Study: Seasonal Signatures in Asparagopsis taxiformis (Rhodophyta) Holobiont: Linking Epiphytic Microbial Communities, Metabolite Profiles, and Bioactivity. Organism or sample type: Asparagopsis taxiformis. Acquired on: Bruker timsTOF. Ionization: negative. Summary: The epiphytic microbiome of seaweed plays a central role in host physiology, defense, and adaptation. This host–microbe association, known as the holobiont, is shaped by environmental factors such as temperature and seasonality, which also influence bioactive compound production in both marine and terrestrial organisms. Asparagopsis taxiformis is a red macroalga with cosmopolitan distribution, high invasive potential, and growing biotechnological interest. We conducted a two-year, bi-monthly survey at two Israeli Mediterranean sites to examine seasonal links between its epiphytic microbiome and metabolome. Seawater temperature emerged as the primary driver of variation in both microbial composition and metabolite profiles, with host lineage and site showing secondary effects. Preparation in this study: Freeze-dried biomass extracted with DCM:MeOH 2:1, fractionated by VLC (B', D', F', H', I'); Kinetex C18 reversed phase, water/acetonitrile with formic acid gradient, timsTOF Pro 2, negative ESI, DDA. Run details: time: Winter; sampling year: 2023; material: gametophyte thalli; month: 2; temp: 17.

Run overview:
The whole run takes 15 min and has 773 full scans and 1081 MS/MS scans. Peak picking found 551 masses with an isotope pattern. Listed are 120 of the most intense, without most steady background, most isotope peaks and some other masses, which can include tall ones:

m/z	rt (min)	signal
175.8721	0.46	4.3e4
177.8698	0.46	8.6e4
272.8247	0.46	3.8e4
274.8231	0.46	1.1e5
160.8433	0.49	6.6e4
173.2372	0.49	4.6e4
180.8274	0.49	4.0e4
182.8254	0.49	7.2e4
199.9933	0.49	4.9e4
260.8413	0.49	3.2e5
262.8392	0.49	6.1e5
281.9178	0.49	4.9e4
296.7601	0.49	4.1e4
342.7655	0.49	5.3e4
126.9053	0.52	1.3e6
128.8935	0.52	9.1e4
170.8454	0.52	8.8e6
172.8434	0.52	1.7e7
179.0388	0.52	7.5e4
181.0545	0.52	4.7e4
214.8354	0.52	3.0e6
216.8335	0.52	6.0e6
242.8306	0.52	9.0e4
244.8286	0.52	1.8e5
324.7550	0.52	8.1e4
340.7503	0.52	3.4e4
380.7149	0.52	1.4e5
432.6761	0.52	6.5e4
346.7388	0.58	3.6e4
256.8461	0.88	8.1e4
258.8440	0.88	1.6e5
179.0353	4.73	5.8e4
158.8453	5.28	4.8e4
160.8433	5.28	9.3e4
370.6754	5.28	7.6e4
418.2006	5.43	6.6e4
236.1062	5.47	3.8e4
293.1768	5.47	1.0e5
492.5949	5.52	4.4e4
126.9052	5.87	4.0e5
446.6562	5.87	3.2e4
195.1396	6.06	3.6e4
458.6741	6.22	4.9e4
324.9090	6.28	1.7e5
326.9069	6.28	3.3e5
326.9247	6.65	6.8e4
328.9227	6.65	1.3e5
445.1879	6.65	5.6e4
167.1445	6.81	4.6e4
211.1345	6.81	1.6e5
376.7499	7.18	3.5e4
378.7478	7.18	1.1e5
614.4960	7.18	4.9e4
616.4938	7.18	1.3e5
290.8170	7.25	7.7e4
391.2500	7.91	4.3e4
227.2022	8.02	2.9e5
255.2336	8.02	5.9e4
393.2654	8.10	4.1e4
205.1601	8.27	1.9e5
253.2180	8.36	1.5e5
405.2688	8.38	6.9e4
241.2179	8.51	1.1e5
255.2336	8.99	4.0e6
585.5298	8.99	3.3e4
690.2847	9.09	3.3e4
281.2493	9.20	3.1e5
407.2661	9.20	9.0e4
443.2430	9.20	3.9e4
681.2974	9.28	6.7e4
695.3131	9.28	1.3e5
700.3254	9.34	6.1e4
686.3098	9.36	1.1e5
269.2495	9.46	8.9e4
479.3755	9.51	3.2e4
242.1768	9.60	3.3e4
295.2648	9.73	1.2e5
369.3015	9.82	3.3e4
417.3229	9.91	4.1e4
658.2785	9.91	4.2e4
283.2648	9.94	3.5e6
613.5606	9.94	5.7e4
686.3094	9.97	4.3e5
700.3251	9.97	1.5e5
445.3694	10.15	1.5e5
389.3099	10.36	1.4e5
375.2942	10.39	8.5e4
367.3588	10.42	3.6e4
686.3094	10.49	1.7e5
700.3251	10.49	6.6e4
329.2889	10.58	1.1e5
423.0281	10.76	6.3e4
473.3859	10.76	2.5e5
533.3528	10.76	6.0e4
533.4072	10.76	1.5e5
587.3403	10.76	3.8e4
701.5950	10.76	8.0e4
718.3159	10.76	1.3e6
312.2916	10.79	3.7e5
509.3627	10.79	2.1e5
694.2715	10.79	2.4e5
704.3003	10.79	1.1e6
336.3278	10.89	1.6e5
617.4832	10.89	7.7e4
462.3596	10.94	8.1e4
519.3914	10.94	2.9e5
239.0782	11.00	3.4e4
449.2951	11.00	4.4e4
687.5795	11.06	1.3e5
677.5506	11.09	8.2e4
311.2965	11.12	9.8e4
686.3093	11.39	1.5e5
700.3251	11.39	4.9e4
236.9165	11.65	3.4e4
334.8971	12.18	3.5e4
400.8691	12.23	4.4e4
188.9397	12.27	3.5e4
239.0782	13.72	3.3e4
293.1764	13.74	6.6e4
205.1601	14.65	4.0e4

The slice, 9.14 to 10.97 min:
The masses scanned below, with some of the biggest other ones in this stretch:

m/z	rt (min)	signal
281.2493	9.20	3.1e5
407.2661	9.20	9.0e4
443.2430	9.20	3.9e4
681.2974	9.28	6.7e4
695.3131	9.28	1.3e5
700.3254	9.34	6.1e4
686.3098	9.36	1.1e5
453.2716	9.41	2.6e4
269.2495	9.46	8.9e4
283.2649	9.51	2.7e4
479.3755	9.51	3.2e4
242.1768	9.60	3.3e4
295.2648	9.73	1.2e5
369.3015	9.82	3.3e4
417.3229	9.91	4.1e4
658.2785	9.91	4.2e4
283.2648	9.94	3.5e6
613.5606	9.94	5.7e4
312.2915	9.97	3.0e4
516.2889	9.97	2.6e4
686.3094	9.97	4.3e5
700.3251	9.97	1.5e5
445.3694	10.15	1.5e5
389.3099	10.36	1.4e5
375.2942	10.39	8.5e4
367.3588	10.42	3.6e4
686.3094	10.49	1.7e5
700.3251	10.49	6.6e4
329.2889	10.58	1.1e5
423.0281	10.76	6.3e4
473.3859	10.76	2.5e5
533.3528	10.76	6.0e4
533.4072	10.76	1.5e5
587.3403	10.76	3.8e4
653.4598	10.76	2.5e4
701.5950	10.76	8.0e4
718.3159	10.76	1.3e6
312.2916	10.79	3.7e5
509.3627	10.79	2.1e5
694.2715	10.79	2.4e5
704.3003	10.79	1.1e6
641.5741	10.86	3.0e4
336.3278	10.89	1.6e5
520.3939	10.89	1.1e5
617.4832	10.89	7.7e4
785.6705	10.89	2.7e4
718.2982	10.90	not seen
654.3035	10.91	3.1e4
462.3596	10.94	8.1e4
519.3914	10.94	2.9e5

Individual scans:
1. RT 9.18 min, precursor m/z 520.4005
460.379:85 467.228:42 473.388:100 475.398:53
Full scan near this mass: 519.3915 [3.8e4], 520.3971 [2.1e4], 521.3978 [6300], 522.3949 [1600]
Tentative composition C31H54NO5-.
Peaks:
- m/z 460.379 C29H50NO3- loss of C2H4O2
- m/z 473.388 C30H51NO3-•

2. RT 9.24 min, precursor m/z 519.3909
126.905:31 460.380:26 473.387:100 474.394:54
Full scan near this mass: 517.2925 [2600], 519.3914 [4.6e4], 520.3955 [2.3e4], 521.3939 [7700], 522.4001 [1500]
Tentative composition C28H55O8-.

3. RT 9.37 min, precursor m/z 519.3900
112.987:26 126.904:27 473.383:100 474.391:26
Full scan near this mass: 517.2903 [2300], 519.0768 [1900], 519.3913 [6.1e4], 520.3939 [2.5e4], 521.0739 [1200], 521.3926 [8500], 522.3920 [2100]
Tentative composition C28H55O8-.
Peaks:
- m/z 473.383 C27H53O6- loss of CH2O2

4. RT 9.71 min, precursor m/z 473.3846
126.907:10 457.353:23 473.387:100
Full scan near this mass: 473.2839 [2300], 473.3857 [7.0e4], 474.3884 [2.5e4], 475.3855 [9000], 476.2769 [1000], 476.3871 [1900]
Tentative composition C27H53O6-. This ion alone may not settle the call.
Peaks:
- m/z 457.353 C26H49O6- loss of CH4
- m/z 473.387 precursor

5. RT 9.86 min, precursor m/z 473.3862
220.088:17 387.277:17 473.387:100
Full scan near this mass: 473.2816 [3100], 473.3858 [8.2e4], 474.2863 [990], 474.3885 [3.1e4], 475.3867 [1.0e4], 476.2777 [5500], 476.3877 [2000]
Tentative composition C27H53O6-. This ion alone may not settle the call.
Peaks:
- m/z 387.277 C21H39O6- loss of C6H14
- m/z 473.387 precursor

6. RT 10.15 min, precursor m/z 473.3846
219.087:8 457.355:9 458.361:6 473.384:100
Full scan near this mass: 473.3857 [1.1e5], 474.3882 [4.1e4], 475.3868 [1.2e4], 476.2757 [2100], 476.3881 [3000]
Tentative composition C27H53O6-. This ion alone may not settle the call.
Peaks:
- m/z 219.087 C9H15O6-
- m/z 457.355 C26H49O6- loss of CH4
- m/z 473.384 precursor

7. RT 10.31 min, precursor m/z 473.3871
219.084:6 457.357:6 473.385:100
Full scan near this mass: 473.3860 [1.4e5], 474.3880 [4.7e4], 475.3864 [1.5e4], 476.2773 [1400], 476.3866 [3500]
Tentative composition C27H53O6-. A better scan would help confirm this.

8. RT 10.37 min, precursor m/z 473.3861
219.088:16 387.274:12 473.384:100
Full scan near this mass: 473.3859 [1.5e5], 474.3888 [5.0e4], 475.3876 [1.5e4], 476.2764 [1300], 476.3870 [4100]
Tentative composition C27H53O6-. A better scan would help confirm this.
Peaks:
- m/z 219.088 C9H15O6-
- m/z 387.274 C21H39O6- loss of C6H14
- m/z 473.384 precursor

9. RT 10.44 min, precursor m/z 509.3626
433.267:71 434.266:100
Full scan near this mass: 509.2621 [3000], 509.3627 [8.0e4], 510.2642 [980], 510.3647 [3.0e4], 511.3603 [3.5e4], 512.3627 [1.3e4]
Tentative composition C27H54ClO6-. This ion alone may not settle the call. Some main peaks are unassigned, so the spectrum may be mixed.

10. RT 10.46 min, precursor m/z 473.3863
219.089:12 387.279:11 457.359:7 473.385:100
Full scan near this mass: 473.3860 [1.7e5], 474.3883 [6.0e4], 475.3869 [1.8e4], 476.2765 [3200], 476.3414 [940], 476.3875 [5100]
Tentative composition C27H53O6-. A better scan would help confirm this.

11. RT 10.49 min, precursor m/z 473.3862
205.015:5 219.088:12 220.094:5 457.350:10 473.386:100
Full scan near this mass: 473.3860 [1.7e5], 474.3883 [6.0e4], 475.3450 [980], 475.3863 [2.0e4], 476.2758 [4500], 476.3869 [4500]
Tentative composition C27H53O6-. A better scan would help confirm this.

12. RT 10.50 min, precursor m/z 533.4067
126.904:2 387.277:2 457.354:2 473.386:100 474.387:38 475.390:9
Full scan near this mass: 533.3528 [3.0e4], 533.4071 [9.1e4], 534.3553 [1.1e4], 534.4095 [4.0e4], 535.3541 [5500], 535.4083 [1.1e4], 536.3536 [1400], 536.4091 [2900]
Tentative composition C29H57O8-. This ion alone may not settle the call.
Peaks:
- m/z 473.386 C27H53O6- loss of C2H4O2

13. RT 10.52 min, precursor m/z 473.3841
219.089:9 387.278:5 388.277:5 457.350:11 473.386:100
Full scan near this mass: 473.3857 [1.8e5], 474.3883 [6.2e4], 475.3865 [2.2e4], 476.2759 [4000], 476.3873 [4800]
Appears at about the same time as scan 12, and together they fit one molecule, C27H54O6, as [M+CH3COO]- there and [M-H]- here. So this ion is probably C27H53O6-.

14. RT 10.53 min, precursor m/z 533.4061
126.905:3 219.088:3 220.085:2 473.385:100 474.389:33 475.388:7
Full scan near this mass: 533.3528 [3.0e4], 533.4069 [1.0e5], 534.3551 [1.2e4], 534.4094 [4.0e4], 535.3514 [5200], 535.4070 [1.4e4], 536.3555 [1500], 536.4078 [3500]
Tentative composition C29H57O8-. This ion alone may not settle the call.
Peaks:
- m/z 473.385 C27H53O6- loss of C2H4O2

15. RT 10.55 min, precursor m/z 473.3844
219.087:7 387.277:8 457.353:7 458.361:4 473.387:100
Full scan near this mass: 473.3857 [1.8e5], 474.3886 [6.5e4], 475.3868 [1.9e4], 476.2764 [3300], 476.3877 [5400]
Elutes with scan 12, and the two masses fit one molecule, C27H54O6, as [M+CH3COO]- there and [M-H]- here. So this ion is probably C27H53O6-.
Peaks:
- m/z 219.087 C9H15O6-
- m/z 457.353 C26H49O6- loss of CH4
- m/z 473.387 precursor

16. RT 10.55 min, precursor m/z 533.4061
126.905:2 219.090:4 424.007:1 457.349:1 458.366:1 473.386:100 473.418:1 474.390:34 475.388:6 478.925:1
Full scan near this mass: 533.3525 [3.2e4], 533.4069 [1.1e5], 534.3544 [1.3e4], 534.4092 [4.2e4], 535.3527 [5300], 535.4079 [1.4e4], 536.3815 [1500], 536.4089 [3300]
Tentative composition C29H57O8-. This ion alone may not settle the call.
Peaks:
- m/z 473.386 C27H53O6- loss of C2H4O2

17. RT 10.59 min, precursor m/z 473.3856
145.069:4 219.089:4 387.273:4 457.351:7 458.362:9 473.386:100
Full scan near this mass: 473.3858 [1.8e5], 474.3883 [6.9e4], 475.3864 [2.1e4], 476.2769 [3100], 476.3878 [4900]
Comes out with scan 12, and together they fit one molecule, C27H54O6, as [M+CH3COO]- there and [M-H]- here. So this ion is probably C27H53O6-.

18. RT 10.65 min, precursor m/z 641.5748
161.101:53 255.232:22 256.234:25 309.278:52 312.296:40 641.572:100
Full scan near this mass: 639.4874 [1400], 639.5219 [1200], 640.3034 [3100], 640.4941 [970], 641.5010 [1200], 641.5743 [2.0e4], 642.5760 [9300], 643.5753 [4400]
Tentative composition C39H77O6-. A better scan would help confirm this.

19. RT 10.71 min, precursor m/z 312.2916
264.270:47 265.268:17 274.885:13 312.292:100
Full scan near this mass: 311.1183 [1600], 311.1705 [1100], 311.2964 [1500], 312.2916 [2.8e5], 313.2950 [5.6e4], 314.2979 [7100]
Composition C19H38NO2-; not identified further. A better scan would help confirm this.
Peaks:
- m/z 264.270 C18H34N- loss of CH4O2
- m/z 312.292 precursor

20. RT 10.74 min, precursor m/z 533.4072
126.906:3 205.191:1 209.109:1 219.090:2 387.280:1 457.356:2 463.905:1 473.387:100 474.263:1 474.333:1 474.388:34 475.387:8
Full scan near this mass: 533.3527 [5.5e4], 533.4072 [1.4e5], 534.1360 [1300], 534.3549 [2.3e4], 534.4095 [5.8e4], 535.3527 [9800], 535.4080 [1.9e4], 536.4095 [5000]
Tentative composition C29H57O8-. This ion alone may not settle the call.
Peaks:
- m/z 473.387 C27H53O6- loss of C2H4O2

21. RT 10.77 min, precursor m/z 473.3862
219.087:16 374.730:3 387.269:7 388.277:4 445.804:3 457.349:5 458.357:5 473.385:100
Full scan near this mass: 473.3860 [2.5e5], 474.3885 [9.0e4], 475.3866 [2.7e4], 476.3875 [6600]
This mass peaks at the same time as that of scan 12, and together they fit one molecule, C27H54O6, as [M+CH3COO]- there and [M-H]- here. So this ion is probably C27H53O6-.

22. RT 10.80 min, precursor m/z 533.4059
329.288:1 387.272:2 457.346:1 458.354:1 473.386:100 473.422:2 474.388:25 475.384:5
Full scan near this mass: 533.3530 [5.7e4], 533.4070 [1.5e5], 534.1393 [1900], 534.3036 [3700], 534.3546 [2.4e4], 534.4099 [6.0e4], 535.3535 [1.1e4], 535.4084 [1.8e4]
Tentative composition C29H57O8-. This ion alone may not settle the call.
Peaks:
- m/z 473.386 C27H53O6- loss of C2H4O2

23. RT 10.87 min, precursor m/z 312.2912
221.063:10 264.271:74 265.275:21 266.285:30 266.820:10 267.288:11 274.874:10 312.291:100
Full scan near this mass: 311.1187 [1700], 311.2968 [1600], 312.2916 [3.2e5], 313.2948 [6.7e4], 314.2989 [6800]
Composition C19H38NO2-; not identified further. A better scan would help confirm this.

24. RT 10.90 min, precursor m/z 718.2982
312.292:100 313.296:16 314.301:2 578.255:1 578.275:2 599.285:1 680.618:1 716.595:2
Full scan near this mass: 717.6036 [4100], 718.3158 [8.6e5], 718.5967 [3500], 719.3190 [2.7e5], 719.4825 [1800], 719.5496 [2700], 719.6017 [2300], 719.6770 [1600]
Best formula C37H43F2N7O4S as [M-H]-; not identified further.

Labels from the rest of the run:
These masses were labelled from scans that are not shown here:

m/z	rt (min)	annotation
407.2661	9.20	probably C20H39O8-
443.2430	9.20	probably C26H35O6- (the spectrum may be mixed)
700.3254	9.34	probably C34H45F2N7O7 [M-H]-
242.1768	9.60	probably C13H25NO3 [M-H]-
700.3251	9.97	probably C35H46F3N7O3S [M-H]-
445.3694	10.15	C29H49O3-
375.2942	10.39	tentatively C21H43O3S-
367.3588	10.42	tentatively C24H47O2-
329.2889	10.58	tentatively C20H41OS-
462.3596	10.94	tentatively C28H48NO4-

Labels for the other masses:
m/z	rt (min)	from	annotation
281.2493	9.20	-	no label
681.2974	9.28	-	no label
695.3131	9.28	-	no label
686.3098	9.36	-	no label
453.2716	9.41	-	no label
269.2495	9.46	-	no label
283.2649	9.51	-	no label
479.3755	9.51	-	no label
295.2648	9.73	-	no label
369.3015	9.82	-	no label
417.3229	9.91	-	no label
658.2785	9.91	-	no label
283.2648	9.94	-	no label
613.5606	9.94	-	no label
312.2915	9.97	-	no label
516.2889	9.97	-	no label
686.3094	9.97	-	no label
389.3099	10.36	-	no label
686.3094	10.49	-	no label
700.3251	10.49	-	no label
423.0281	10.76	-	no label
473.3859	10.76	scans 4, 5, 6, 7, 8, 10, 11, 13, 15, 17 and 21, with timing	probably [M-H]- of the molecule that gives 533.4072 (tentatively C27H54O6)
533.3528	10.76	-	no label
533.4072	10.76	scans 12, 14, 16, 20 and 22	tentatively C29H57O8-, which with 473.3859 and 509.3627 fits [M+CH3COO]- of C27H54O6
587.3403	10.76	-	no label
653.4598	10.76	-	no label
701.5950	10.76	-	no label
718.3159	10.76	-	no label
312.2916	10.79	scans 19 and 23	probably C19H38NO2-
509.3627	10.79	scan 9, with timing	probably [M+Cl]- of the molecule that gives 533.4072 (tentatively C27H54O6)
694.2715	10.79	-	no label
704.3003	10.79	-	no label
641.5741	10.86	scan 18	tentatively C39H77O6-
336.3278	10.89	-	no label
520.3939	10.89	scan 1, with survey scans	probably an isotope peak of 519.3914, and not the ion that its scan alone suggests
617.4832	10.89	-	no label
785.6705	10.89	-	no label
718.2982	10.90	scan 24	probably C37H43F2N7O4S [M-H]- (not in the survey scan, so doubtful)
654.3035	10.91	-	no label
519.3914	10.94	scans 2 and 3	tentatively C28H55O8-

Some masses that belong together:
- At 10.76 min, 3 masses probably come from one molecule, C27H54O6: 533.4072 [M+CH3COO]-, 473.3859 [M-H]- and 509.3627 [M+Cl]-.